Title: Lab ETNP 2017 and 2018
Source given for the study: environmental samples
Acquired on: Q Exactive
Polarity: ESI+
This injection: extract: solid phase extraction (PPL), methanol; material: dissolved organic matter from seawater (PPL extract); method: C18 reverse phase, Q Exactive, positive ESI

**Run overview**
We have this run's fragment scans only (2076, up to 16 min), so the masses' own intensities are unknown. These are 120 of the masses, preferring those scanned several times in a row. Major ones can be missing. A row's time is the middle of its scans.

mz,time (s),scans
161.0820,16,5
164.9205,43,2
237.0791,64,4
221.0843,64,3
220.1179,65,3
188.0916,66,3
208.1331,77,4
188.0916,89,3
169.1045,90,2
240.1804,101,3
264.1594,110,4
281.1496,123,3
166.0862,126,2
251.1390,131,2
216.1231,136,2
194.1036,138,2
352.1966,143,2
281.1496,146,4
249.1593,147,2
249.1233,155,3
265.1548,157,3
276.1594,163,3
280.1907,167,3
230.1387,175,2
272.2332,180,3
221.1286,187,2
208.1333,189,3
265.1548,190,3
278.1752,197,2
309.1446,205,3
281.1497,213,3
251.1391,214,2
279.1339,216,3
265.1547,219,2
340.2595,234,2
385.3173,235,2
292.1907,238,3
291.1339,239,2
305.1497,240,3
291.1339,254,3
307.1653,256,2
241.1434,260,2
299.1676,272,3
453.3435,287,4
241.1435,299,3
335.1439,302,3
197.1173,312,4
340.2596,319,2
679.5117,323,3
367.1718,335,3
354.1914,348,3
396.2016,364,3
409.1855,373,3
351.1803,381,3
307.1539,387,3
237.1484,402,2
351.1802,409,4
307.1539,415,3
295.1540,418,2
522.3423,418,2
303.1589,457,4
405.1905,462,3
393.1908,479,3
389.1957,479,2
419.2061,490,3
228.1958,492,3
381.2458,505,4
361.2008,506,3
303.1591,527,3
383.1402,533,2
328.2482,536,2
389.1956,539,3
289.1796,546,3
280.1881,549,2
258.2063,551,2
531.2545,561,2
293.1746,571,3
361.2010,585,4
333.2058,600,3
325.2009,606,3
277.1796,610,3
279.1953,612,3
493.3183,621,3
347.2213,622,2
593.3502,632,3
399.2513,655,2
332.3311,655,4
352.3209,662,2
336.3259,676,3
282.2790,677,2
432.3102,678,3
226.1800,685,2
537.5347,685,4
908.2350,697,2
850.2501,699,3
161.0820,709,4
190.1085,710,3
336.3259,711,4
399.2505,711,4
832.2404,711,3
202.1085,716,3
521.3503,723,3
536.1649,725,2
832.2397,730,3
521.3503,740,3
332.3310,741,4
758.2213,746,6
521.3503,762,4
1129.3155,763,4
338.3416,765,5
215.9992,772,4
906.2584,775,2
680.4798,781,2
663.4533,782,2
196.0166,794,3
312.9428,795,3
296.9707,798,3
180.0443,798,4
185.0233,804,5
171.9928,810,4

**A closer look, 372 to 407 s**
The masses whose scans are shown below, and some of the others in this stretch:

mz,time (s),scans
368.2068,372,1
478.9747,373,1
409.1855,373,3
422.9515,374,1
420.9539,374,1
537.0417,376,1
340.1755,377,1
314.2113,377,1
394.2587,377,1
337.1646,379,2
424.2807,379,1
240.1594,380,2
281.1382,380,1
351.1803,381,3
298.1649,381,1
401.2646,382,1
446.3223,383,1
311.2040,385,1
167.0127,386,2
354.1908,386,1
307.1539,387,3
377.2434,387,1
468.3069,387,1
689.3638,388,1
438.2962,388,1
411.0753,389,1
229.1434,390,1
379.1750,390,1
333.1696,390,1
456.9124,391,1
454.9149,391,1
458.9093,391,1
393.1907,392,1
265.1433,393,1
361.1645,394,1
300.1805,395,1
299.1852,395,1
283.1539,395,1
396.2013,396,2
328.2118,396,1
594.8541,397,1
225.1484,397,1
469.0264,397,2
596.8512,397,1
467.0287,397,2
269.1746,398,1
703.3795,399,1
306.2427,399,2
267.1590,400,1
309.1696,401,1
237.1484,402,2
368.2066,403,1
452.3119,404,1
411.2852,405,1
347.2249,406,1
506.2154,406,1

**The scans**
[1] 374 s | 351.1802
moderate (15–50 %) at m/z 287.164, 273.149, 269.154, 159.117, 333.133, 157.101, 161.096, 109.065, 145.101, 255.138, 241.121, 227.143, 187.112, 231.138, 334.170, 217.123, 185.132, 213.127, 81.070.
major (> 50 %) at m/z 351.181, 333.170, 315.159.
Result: Composition C19H27O6+; not identified further. Confidence 1.00.
Peak formulas, by exact mass: 351.181 = precursor; 333.170 = C19H25O5+ (H2O lost); 315.159 = C19H23O4+ (2 H2O lost); 287.164 = C18H23O3+ (CH2O2 + H2O lost); 273.149 = C17H21O3+ (C2H6O3 lost); 269.154 = C18H21O2+; 255.138 = C17H19O2+; 231.138 = C15H19O2+ (C4H8O4 lost); 227.143 = C16H19O+ (C3H8O5 lost); 217.123 = C14H17O2+ (C5H10O4 lost); 213.127 = C15H17O+ (C4H10O5 lost); 187.112 = C13H15O+ (C6H12O5 lost); 185.132 = C14H17+ (C5H10O6 lost); 161.096 = C11H13O+ (C8H14O5 lost); 159.117 = C12H15+ (C7H12O6 lost); 157.101 = C12H13+ (C7H14O6 lost); 145.101 = C11H13+; 109.065 = C7H9O+; 81.070 = C6H9+

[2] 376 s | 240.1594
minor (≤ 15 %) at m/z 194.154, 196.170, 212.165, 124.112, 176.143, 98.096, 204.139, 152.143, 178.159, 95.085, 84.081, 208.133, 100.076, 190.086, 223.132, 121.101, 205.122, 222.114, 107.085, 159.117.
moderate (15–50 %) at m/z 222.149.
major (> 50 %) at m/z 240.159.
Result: Composition C13H22NO3+; not identified further. Confidence 1.00.
Peak formulas, by exact mass: 240.159 = precursor; 223.132 = C13H19O3+ (NH3 lost); 222.149 = C13H20NO2+ (H2O lost); 212.165 = C12H22NO2+ (CO lost); 208.133 = C12H18NO2+ (CH4O lost); 205.122 = C13H17O2+ (H2O + NH3 lost); 204.139 = C13H18NO+ (2 H2O lost); 196.170 = C12H22NO+ (CO2 lost); 194.154 = C12H20NO+ (CH2O2 lost); 178.159 = C12H20N+ (CH2O3 lost); 176.143 = C12H18N+ (CH2O2 + H2O lost); 159.117 = C12H15+; 152.143 = C10H18N+ (C3H4O3 lost); 124.112 = C8H14N+ (C5H8O3 lost); 107.085 = C8H11+ (C5H11NO3 lost); 100.076 = C5H10NO+ (C8H12O2 lost); 98.096 = C6H12N+ (C7H10O3 lost); 95.085 = C7H11+ (C6H11NO3 lost); 84.081 = C5H10N+ (C8H12O3 lost)

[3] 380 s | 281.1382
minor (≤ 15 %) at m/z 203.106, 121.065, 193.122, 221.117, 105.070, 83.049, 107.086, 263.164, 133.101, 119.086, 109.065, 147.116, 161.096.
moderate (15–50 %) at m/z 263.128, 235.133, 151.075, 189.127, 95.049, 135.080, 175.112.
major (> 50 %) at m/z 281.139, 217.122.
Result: Composition C15H21O5+; not identified further. Confidence 1.00.
Peak formulas, by exact mass: 281.139 = precursor; 263.128 = C15H19O4+ (H2O lost); 235.133 = C14H19O3+ (CH2O2 lost); 221.117 = C13H17O3+ (C2H4O2 lost); 217.122 = C14H17O2+ (CH2O2 + H2O lost); 203.106 = C13H15O2+ (C2H6O3 lost); 193.122 = C12H17O2+ (C3H4O3 lost); 189.127 = C13H17O+ (C2H4O4 lost); 175.112 = C12H15O+ (C3H6O4 lost); 161.096 = C11H13O+ (C4H8O4 lost); 151.075 = C9H11O2+ (C6H10O3 lost); 147.116 = C11H15+ (C4H6O5 lost); 135.080 = C9H11O+ (C6H10O4 lost); 133.101 = C10H13+ (C5H8O5 lost); 121.065 = C8H9O+ (C7H12O4 lost); 119.086 = C9H11+ (C6H10O5 lost); 109.065 = C7H9O+ (C8H12O4 lost); 107.086 = C8H11+ (C7H10O5 lost); 105.070 = C8H9+ (C7H12O5 lost); 95.049 = C6H7O+ (C9H14O4 lost); 83.049 = C5H7O+ (C10H14O4 lost)

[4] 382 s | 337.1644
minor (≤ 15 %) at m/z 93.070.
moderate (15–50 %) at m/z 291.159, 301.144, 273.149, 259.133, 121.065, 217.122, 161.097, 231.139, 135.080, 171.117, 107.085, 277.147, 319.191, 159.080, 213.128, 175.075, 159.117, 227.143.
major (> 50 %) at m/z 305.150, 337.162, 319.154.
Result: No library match. No formula scored well. Neutral losses: H2O to 319.154, 2 H2O to 301.144, CH2O2 to 291.159, CH2O2 + H2O to 273.149. Low-mass fragments fit 171.117 C13H15+, 159.117 C12H15+, 159.080 C11H11O+, 135.080 C9H11O+, 121.065 C8H9O+, 107.085 C8H11+, 93.070 C7H9+.

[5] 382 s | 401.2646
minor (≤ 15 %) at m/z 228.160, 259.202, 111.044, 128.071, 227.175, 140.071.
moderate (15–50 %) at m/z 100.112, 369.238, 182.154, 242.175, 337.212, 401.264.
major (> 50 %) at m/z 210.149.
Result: Ion C20H37N2O6+, likely [M+H]+ of C20H36N2O6; structure open. Confidence 1.00. Class: Fatty Acyls.
Peak formulas, by exact mass: 401.264 = precursor; 369.238 = C19H33N2O5+ (CH4O lost); 337.212 = C18H29N2O4+; 259.202 = C13H27N2O3+ (C7H10O3 lost); 242.175 = C13H24NO3+ (C7H13NO3 lost); 228.160 = C12H22NO3+ (C8H15NO3 lost); 227.175 = C12H23N2O2+ (C8H14O4 lost); 210.149 = C12H20NO2+ (C8H17NO4 lost); 182.154 = C11H20NO+; 140.071 = C7H10NO2+; 128.071 = C6H10NO2+; 111.044 = C6H7O2+; 100.112 = C6H14N+
Ranked candidates for C20H36N2O6 [M+H]+: COC(=O)CCCCC(=O)NCCCCCCNC(=O)CCCCC(=O)OC 24%; O=C(O)CCCCCC(=O)NCCCCCCNC(=O)CCCCCC(=O)O 3%; none of these 73%

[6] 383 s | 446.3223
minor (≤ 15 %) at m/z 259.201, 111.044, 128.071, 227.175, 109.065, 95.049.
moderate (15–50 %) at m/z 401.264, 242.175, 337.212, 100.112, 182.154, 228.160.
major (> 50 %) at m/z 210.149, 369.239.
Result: Best ion formula, uncertain: C22H44N3O6+. This ion alone may not settle the call. Confidence 0.69.
Peak formulas, by exact mass: 401.264 = C20H37N2O6+ (C2H7N lost); 369.239 = C19H33N2O5+; 259.201 = C13H27N2O3+ (C9H17NO3 lost); 242.175 = C13H24NO3+; 228.160 = C12H22NO3+; 227.175 = C12H23N2O2+; 210.149 = C12H20NO2+; 182.154 = C11H20NO+; 128.071 = C6H10NO2+; 111.044 = C6H7O2+; 109.065 = C7H9O+; 100.112 = C6H14N+; 95.049 = C6H7O+

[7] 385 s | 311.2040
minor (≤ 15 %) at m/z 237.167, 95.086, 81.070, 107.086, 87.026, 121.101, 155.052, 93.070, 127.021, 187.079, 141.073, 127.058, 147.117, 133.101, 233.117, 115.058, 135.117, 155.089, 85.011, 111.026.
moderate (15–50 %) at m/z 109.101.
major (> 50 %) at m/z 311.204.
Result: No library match. Candidate ion formulas, none certain: C18H31O2S+ 0.87. If C18H31O2S+: assigned product ions: 237.167 C15H25S+, 187.079 C9H15O2S+, 155.089 C9H15S+, 155.052 C8H11OS+, 147.117 C11H15+, 141.073 C8H13S+, 135.117 C10H15+, 133.101 C10H13+, 127.058 C7H11S+, 127.021 C6H7OS+, 115.058 C6H11S+, 111.026 C6H7S+, 109.101 C8H13+, 107.086 C8H11+, 95.086 C7H11+, 93.070 C7H9+, 87.026 C4H7S+, 85.011 C4H5S+, 81.070 C6H9+.

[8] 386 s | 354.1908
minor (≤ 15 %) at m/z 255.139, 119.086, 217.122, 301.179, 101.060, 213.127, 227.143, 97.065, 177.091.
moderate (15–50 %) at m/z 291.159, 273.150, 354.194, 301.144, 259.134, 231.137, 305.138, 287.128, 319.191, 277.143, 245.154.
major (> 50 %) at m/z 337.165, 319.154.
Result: Composition C18H28NO6+; not identified further. Confidence 1.00.
Peak formulas, by exact mass: 354.194 = precursor; 337.165 = C18H25O6+ (NH3 lost); 319.154 = C18H23O5+ (H2O + NH3 lost); 305.138 = C17H21O5+; 301.144 = C18H21O4+ (2 H2O + NH3 lost); 291.159 = C17H23O4+ (CH5NO2 lost); 287.128 = C17H19O4+; 277.143 = C16H21O4+ (C2H7NO2 lost); 255.139 = C17H19O2+; 245.154 = C16H21O2+ (C2H7NO4 lost); 231.137 = C15H19O2+ (C3H9NO4 lost); 227.143 = C16H19O+; 217.122 = C14H17O2+ (C4H11NO4 lost); 213.127 = C15H17O+; 177.091 = C11H13O2+ (C7H15NO4 lost); 119.086 = C9H11+; 101.060 = C5H9O2+; 97.065 = C6H9O+

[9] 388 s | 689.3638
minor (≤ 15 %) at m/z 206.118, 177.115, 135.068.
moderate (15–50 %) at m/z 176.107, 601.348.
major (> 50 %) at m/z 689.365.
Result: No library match. Candidate ion formulas, none certain: C36H53N2O11+ 0.23.

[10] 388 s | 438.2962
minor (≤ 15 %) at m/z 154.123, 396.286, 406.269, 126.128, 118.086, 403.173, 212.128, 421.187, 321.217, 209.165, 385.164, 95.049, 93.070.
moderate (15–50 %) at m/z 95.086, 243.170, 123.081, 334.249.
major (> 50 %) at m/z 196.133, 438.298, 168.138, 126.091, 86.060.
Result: Ion C23H40N3O5+, likely [M+H]+ of C23H39N3O5; structure open. Confidence 0.77.
Peak formulas, by exact mass: 438.298 = precursor; 396.286 = C21H38N3O4+ (C2H2O lost); 334.249 = C19H32N3O2+ (C4H8O3 lost); 321.217 = C18H29N2O3+ (C5H11NO2 lost); 243.170 = C12H23N2O3+ (C11H17NO2 lost); 212.128 = C11H18NO3+; 209.165 = C12H21N2O+; 196.133 = C11H18NO2+; 168.138 = C10H18NO+; 154.123 = C9H16NO+; 126.128 = C8H16N+; 126.091 = C7H12NO+; 123.081 = C8H11O+; 118.086 = C5H12NO2+; 95.086 = C7H11+; 95.049 = C6H7O+; 93.070 = C7H9+; 86.060 = C4H8NO+

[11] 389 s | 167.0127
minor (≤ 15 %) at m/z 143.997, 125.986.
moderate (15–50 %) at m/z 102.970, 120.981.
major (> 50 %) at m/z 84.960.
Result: Reads as inorganic or metal-containing ion. Confidence 0.80.

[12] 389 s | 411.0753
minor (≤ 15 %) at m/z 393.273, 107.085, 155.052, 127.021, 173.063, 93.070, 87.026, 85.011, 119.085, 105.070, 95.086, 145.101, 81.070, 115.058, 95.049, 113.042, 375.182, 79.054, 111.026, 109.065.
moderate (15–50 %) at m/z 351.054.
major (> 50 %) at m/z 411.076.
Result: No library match. No formula scored well. Neutral losses: C2H4O2 to 351.054. Low-mass fragments fit 145.101 C11H13+, 119.085 C9H11+, 109.065 C7H9O+, 107.085 C8H11+, 105.070 C8H9+, 95.086 C7H11+, 95.049 C6H7O+, 93.070 C7H9+, 81.070 C6H9+, 79.054 C6H7+.

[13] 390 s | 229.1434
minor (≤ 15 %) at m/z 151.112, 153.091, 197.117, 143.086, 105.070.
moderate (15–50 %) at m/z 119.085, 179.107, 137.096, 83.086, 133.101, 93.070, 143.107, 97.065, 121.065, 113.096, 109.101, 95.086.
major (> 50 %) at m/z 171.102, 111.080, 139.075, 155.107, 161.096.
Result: Ion C12H21O4+, likely [M+H]+ of C12H20O4; structure open. Confidence 0.90.
Peak formulas, by exact mass: 197.117 = C11H17O3+ (CH4O lost); 179.107 = C11H15O2+; 171.102 = C9H15O3+ (C3H6O lost); 161.096 = C11H13O+; 155.107 = C9H15O2+ (C3H6O2 lost); 153.091 = C9H13O2+ (C3H8O2 lost); 151.112 = C10H15O+ (C2H6O3 lost); 143.107 = C8H15O2+ (C4H6O2 lost); 143.086 = C11H11+; 139.075 = C8H11O2+ (C4H10O2 lost); 137.096 = C9H13O+ (C3H8O3 lost); 133.101 = C10H13+; 121.065 = C8H9O+; 119.085 = C9H11+; 113.096 = C7H13O+ (C5H8O3 lost); 111.080 = C7H11O+ (C5H10O3 lost); 109.101 = C8H13+ (C4H8O4 lost); 105.070 = C8H9+; 97.065 = C6H9O+ (C6H12O3 lost); 95.086 = C7H11+ (C5H10O4 lost); 93.070 = C7H9+ (C5H12O4 lost); 83.086 = C6H11+ (C6H10O4 lost)

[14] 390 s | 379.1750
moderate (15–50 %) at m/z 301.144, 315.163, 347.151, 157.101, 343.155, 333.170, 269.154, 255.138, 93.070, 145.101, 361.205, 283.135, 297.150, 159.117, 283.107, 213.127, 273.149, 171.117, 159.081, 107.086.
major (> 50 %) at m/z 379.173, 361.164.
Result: Ion C20H27O7+, likely [M+H]+ of C20H26O7; structure open. Confidence 0.91.
Peak formulas, by exact mass: 379.173 = precursor; 361.164 = C20H25O6+ (H2O lost); 343.155 = C20H23O5+ (2 H2O lost); 333.170 = C19H25O5+ (CH2O2 lost); 301.144 = C18H21O4+ (C2H6O3 lost); 273.149 = C17H21O3+ (C3H6O4 lost); 269.154 = C18H21O2+ (C2H6O5 lost); 255.138 = C17H19O2+ (C3H8O5 lost); 213.127 = C15H17O+ (C5H10O6 lost); 171.117 = C13H15+; 159.117 = C12H15+; 159.081 = C11H11O+; 157.101 = C12H13+; 145.101 = C11H13+; 107.086 = C8H11+; 93.070 = C7H9+
Ranked candidates for C20H26O7 [M+H]+: Chaparrinone, CC1=CC(=O)C(O)C2(C)C1CC1OC(=O)CC3C(C)C(O)C4(O)OCC13C42 6%; COC1=C(CO)C2CC(=O)OC3CC4CCC(O)C(=O)C4(C)C(C1=O)C32C 4%; none of these 90%

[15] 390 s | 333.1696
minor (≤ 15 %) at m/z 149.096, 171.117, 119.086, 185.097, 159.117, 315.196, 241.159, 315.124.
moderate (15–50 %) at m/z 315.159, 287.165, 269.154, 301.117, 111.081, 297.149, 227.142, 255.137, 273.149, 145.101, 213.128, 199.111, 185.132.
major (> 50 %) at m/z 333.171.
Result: Composition C19H25O5+; not identified further. A better scan would help confirm this. Confidence 0.98.
Peak formulas, by exact mass: 333.171 = precursor; 315.159 = C19H23O4+ (H2O lost); 297.149 = C19H21O3+ (2 H2O lost); 287.165 = C18H23O3+ (CH2O2 lost); 273.149 = C17H21O3+ (C2H4O2 lost); 269.154 = C18H21O2+ (CH2O2 + H2O lost); 241.159 = C17H21O+ (C2H4O4 lost); 227.142 = C16H19O+ (C3H6O4 lost); 213.128 = C15H17O+ (C4H8O4 lost); 199.111 = C14H15O+ (C5H10O4 lost); 185.132 = C14H17+ (C5H8O5 lost); 185.097 = C13H13O+ (C6H12O4 lost); 171.117 = C13H15+ (C6H10O5 lost); 159.117 = C12H15+ (C7H10O5 lost); 149.096 = C10H13O+ (C9H12O4 lost); 145.101 = C11H13+ (C8H12O5 lost); 119.086 = C9H11+; 111.081 = C7H11O+

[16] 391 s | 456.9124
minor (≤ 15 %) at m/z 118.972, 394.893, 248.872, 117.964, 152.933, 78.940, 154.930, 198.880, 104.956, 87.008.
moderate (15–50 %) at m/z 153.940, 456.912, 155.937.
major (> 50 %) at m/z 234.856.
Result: Reads as inorganic or metal-containing ion. Confidence 0.80.

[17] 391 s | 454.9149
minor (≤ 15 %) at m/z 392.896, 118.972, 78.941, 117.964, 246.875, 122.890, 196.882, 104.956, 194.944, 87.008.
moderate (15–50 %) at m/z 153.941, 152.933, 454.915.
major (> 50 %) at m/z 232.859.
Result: Reads as inorganic or metal-containing ion. Confidence 0.80.

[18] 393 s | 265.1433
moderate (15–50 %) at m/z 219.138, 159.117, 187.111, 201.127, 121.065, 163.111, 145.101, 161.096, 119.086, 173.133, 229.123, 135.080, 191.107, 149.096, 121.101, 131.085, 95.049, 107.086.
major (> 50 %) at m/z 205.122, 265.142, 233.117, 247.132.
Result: Composition C15H21O4+; not identified further. Confidence 1.00.
Peak formulas, by exact mass: 265.142 = precursor; 247.132 = C15H19O3+ (H2O lost); 233.117 = C14H17O3+ (CH4O lost); 229.123 = C15H17O2+ (2 H2O lost); 219.138 = C14H19O2+ (CH2O2 lost); 205.122 = C13H17O2+ (C2H4O2 lost); 201.127 = C14H17O+ (CH2O2 + H2O lost); 191.107 = C12H15O2+ (C3H6O2 lost); 187.111 = C13H15O+ (C2H6O3 lost); 173.133 = C13H17+ (C2H4O4 lost); 163.111 = C11H15O+ (C4H6O3 lost); 161.096 = C11H13O+ (C4H8O3 lost); 159.117 = C12H15+ (C3H6O4 lost); 149.096 = C10H13O+ (C5H8O3 lost); 145.101 = C11H13+ (C4H8O4 lost); 135.080 = C9H11O+ (C6H10O3 lost); 131.085 = C10H11+ (C5H10O4 lost); 121.065 = C8H9O+ (C7H12O3 lost); 119.086 = C9H11+ (C6H10O4 lost); 107.086 = C8H11+ (C7H10O4 lost); 95.049 = C6H7O+ (C9H14O3 lost)

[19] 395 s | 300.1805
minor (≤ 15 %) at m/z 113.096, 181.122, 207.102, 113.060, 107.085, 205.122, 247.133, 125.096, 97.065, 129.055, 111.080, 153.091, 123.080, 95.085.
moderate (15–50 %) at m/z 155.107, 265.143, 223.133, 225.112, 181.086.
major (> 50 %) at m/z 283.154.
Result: Ion C15H26NO5+, likely [M+NH4]+ of C15H22O5; structure open. Confidence 0.99.
Peak formulas, by exact mass: 283.154 = C15H23O5+ (NH3 lost); 265.143 = C15H21O4+ (H2O + NH3 lost); 247.133 = C15H19O3+ (2 H2O + NH3 lost); 225.112 = C12H17O4+ (C3H9NO lost); 223.133 = C13H19O3+ (C2H7NO2 lost); 207.102 = C12H15O3+; 205.122 = C13H17O2+; 181.122 = C11H17O2+ (C4H9NO3 lost); 181.086 = C10H13O3+ (C5H13NO2 lost); 155.107 = C9H15O2+ (C6H11NO3 lost); 153.091 = C9H13O2+ (C6H13NO3 lost); 129.055 = C6H9O3+ (C9H17NO2 lost); 125.096 = C8H13O+ (C7H13NO4 lost); 123.080 = C8H11O+ (C7H15NO4 lost); 113.096 = C7H13O+ (C8H13NO4 lost); 113.060 = C6H9O2+ (C9H17NO3 lost); 111.080 = C7H11O+ (C8H15NO4 lost); 107.085 = C8H11+ (C7H15NO5 lost); 97.065 = C6H9O+; 95.085 = C7H11+

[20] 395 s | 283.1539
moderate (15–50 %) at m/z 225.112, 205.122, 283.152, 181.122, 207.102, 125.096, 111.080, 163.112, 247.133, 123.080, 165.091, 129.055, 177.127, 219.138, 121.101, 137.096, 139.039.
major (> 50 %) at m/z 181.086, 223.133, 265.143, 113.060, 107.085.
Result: Comes out with scan 19, and together they fit one molecule, C15H22O5, as [M+NH4]+ there and [M+H]+ here. The ion is then C15H23O5+.
Peak formulas, by exact mass: 283.152 = precursor; 265.143 = C15H21O4+ (H2O lost); 247.133 = C15H19O3+ (2 H2O lost); 225.112 = C12H17O4+ (C3H6O lost); 223.133 = C13H19O3+ (C2H4O2 lost); 219.138 = C14H19O2+ (CH2O2 + H2O lost); 207.102 = C12H15O3+ (C3H8O2 lost); 205.122 = C13H17O2+ (C2H6O3 lost); 181.122 = C11H17O2+ (C4H6O3 lost); 181.086 = C10H13O3+ (C5H10O2 lost); 177.127 = C12H17O+ (C3H6O4 lost); 165.091 = C10H13O2+ (C5H10O3 lost); 163.112 = C11H15O+ (C4H8O4 lost); 139.039 = C7H7O3+ (C8H16O2 lost); 137.096 = C9H13O+ (C6H10O4 lost); 129.055 = C6H9O3+ (C9H14O2 lost); 125.096 = C8H13O+ (C7H10O4 lost); 123.080 = C8H11O+ (C7H12O4 lost); 113.060 = C6H9O2+ (C9H14O3 lost); 111.080 = C7H11O+ (C8H12O4 lost); 107.085 = C8H11+ (C7H12O5 lost)

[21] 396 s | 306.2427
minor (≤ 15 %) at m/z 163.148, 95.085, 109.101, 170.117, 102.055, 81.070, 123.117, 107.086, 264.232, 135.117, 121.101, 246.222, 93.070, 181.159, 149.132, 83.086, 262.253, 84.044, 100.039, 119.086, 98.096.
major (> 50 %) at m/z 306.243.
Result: Composition C19H32NO2+; not identified further. Confidence 0.99.
Peak formulas, by exact mass: 306.243 = precursor; 264.232 = C17H30NO+ (C2H2O lost); 262.253 = C18H32N+ (CO2 lost); 246.222 = C17H28N+ (C2H4O2 lost); 181.159 = C12H21O+ (C7H11NO lost); 170.117 = C9H16NO2+ (C10H16 lost); 163.148 = C12H19+ (C7H13NO2 lost); 149.132 = C11H17+ (C8H15NO2 lost); 135.117 = C10H15+ (C9H17NO2 lost); 123.117 = C9H15+ (C10H17NO2 lost); 119.086 = C9H11+ (C10H21NO2 lost); 109.101 = C8H13+ (C11H19NO2 lost); 107.086 = C8H11+ (C11H21NO2 lost); 102.055 = C4H8NO2+; 100.039 = C4H6NO2+; 98.096 = C6H12N+; 95.085 = C7H11+; 93.070 = C7H9+; 84.044 = C4H6NO+; 83.086 = C6H11+; 81.070 = C6H9+

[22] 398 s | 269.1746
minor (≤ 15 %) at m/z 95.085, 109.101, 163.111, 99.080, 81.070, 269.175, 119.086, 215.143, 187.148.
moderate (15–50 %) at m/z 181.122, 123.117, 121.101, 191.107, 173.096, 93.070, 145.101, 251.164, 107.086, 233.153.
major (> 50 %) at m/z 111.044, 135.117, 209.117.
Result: Composition C15H25O4+; not identified further. Confidence 1.00.
Peak formulas, by exact mass: 269.175 = precursor; 251.164 = C15H23O3+ (H2O lost); 233.153 = C15H21O2+ (2 H2O lost); 215.143 = C15H19O+ (3 H2O lost); 209.117 = C12H17O3+ (C3H8O lost); 191.107 = C12H15O2+; 187.148 = C14H19+; 181.122 = C11H17O2+ (C4H8O2 lost); 173.096 = C12H13O+; 163.111 = C11H15O+ (C4H10O3 lost); 145.101 = C11H13+; 135.117 = C10H15+ (C5H10O4 lost); 123.117 = C9H15+ (C6H10O4 lost); 119.086 = C9H11+ (C6H14O4 lost); 111.044 = C6H7O2+ (C9H18O2 lost); 109.101 = C8H13+ (C7H12O4 lost); 107.086 = C8H11+ (C7H14O4 lost); 99.080 = C6H11O+ (C9H14O3 lost); 95.085 = C7H11+ (C8H14O4 lost); 93.070 = C7H9+ (C8H16O4 lost); 81.070 = C6H9+ (C9H16O4 lost)

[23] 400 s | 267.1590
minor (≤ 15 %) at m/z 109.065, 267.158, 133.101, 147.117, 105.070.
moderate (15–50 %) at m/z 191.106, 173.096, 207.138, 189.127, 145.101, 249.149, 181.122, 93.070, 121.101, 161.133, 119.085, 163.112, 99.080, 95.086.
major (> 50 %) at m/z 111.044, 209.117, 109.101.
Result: Composition C15H23O4+; not identified further. Confidence 1.00.
Peak formulas, by exact mass: 267.158 = precursor; 249.149 = C15H21O3+ (H2O lost); 209.117 = C12H17O3+ (C3H6O lost); 207.138 = C13H19O2+ (C2H4O2 lost); 191.106 = C12H15O2+ (C3H8O2 lost); 189.127 = C13H17O+ (C2H6O3 lost); 181.122 = C11H17O2+ (C4H6O2 lost); 173.096 = C12H13O+; 163.112 = C11H15O+ (C4H8O3 lost); 161.133 = C12H17+ (C3H6O4 lost); 147.117 = C11H15+ (C4H8O4 lost); 145.101 = C11H13+ (C4H10O4 lost); 133.101 = C10H13+ (C5H10O4 lost); 119.085 = C9H11+ (C6H12O4 lost); 111.044 = C6H7O2+ (C9H16O2 lost); 109.101 = C8H13+ (C7H10O4 lost); 109.065 = C7H9O+ (C8H14O3 lost); 105.070 = C8H9+ (C7H14O4 lost); 99.080 = C6H11O+ (C9H12O3 lost); 95.086 = C7H11+ (C8H12O4 lost); 93.070 = C7H9+ (C8H14O4 lost)

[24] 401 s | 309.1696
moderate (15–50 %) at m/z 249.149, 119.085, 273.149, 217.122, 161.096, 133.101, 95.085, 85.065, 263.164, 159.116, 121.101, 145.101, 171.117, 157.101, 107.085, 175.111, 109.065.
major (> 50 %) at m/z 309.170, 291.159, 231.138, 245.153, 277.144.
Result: Composition C17H25O5+; not identified further. Confidence 0.99.
Peak formulas, by exact mass: 309.170 = precursor; 291.159 = C17H23O4+ (H2O lost); 277.144 = C16H21O4+ (CH4O lost); 273.149 = C17H21O3+ (2 H2O lost); 263.164 = C16H23O3+ (CH2O2 lost); 249.149 = C15H21O3+ (C2H4O2 lost); 245.153 = C16H21O2+ (CH2O2 + H2O lost); 231.138 = C15H19O2+ (C2H6O3 lost); 217.122 = C14H17O2+ (C3H8O3 lost); 175.111 = C12H15O+ (C5H10O4 lost); 171.117 = C13H15+ (C4H10O5 lost); 161.096 = C11H13O+ (C6H12O4 lost); 159.116 = C12H15+ (C5H10O5 lost); 157.101 = C12H13+ (C5H12O5 lost); 145.101 = C11H13+ (C6H12O5 lost); 133.101 = C10H13+ (C7H12O5 lost); 119.085 = C9H11+ (C8H14O5 lost); 109.065 = C7H9O+; 107.085 = C8H11+; 95.085 = C7H11+; 85.065 = C5H9O+

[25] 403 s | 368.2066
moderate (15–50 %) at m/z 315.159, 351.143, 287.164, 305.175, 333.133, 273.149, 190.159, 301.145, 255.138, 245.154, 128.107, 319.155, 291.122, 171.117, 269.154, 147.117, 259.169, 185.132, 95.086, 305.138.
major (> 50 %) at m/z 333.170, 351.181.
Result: Composition C19H30NO6+; not identified further. Confidence 1.00.
Peak formulas, by exact mass: 351.181 = C19H27O6+ (NH3 lost); 333.170 = C19H25O5+ (H2O + NH3 lost); 319.155 = C18H23O5+; 315.159 = C19H23O4+ (2 H2O + NH3 lost); 305.175 = C18H25O4+ (CH5NO2 lost); 305.138 = C17H21O5+; 291.122 = C16H19O5+; 287.164 = C18H23O3+; 273.149 = C17H21O3+; 269.154 = C18H21O2+; 259.169 = C17H23O2+ (C2H7NO4 lost); 255.138 = C17H19O2+; 245.154 = C16H21O2+ (C3H9NO4 lost); 190.159 = C13H20N+ (C6H10O6 lost); 185.132 = C14H17+ (C5H13NO6 lost); 171.117 = C13H15+ (C6H15NO6 lost); 147.117 = C11H15+; 95.086 = C7H11+

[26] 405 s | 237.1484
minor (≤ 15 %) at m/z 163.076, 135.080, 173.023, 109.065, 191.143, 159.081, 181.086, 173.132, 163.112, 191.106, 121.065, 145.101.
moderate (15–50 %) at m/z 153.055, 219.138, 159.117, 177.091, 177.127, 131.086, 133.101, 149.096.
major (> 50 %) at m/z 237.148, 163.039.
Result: Composition C14H21O3+; not identified further. Confidence 1.00.
Peak formulas, by exact mass: 237.148 = precursor; 219.138 = C14H19O2+ (H2O lost); 191.143 = C13H19O+ (CH2O2 lost); 191.106 = C12H15O2+ (C2H6O lost); 181.086 = C10H13O3+ (C4H8 lost); 177.127 = C12H17O+ (C2H4O2 lost); 177.091 = C11H13O2+ (C3H8O lost); 173.132 = C13H17+ (CH2O2 + H2O lost); 163.112 = C11H15O+ (C3H6O2 lost); 163.076 = C10H11O2+ (C4H10O lost); 159.117 = C12H15+ (C2H6O3 lost); 159.081 = C11H11O+; 153.055 = C8H9O3+ (C6H12 lost); 149.096 = C10H13O+ (C4H8O2 lost); 145.101 = C11H13+ (C3H8O3 lost); 135.080 = C9H11O+ (C5H10O2 lost); 133.101 = C10H13+ (C4H8O3 lost); 131.086 = C10H11+ (C4H10O3 lost); 121.065 = C8H9O+ (C6H12O2 lost); 109.065 = C7H9O+ (C7H12O2 lost)

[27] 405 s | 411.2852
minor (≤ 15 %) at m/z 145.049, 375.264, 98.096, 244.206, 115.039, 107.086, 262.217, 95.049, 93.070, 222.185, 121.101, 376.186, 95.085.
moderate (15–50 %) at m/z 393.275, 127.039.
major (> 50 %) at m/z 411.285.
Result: Ion C22H39N2O5+, likely [M+H]+ of C22H38N2O5; structure open. Confidence 0.88.
Peak formulas, by exact mass: 411.285 = precursor; 393.275 = C22H37N2O4+ (H2O lost); 375.264 = C22H35N2O3+ (2 H2O lost); 262.217 = C17H28NO+ (C5H11NO4 lost); 244.206 = C17H26N+ (C5H13NO5 lost); 222.185 = C14H24NO+ (C8H15NO4 lost); 145.049 = C6H9O4+; 127.039 = C6H7O3+; 115.039 = C5H7O3+; 107.086 = C8H11+; 98.096 = C6H12N+; 95.085 = C7H11+; 95.049 = C6H7O+; 93.070 = C7H9+

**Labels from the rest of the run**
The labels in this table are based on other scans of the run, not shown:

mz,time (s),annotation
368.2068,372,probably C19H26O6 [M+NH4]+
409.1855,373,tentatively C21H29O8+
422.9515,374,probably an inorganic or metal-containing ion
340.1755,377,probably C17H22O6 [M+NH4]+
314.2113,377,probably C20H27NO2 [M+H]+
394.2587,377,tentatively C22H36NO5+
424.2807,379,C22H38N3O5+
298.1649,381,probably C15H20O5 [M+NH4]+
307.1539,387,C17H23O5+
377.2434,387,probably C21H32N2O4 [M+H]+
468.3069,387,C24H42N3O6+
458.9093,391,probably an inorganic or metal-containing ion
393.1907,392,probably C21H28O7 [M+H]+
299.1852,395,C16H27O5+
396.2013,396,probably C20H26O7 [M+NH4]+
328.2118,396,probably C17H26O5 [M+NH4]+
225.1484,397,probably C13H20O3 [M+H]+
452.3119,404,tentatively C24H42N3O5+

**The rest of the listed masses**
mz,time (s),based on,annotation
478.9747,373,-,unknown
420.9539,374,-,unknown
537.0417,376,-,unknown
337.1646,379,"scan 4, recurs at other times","unknown (perhaps background, or a peak's tail)"
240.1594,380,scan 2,C13H22NO3+
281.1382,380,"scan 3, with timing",probably [M+H]+ of the molecule that gives 298.1649 (C15H20O5)
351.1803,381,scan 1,C19H27O6+
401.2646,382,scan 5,probably C20H36N2O6 [M+H]+
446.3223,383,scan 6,tentatively C22H44N3O6+
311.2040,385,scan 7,unknown
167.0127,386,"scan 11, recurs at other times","probably an inorganic or metal-containing ion (perhaps background, or a peak's tail)"
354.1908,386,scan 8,C18H28NO6+
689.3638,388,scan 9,unknown
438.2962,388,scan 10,probably C23H39N3O5 [M+H]+
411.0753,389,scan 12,unknown
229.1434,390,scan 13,probably C12H20O4 [M+H]+
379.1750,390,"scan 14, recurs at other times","probably C20H26O7 [M+H]+ (perhaps background, or a peak's tail)"
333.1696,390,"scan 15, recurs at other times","probably C19H25O5+ (perhaps background, or a peak's tail)"
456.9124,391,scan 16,probably an inorganic or metal-containing ion
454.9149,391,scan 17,probably an inorganic or metal-containing ion
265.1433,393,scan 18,C15H21O4+
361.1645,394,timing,probably [M+H-H2O]+ of the molecule that gives 396.2013 (C20H26O7)
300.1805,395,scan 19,probably C15H22O5 [M+NH4]+
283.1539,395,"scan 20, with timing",probably [M+H]+ of the molecule that gives 300.1805 (C15H22O5)
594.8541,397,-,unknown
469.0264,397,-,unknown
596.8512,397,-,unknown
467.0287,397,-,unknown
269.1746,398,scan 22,C15H25O4+
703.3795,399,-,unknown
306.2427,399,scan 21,C19H32NO2+
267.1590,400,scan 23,C15H23O4+
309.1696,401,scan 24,C17H25O5+
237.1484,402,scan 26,C14H21O3+
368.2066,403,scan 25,C19H30NO6+
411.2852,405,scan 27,probably C22H38N2O5 [M+H]+
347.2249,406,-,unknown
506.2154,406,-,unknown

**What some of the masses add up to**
- At 381 s, 2 masses probably come from one molecule, C15H20O5: 298.1649 [M+NH4]+ and 281.1382 [M+H]+.
- At 395 s, 2 masses probably come from one molecule, C15H22O5: 300.1805 [M+NH4]+ and 283.1539 [M+H]+.
- At 396 s, 2 masses probably come from one molecule, C20H26O7: 396.2013 [M+NH4]+ and 361.1645 [M+H-H2O]+.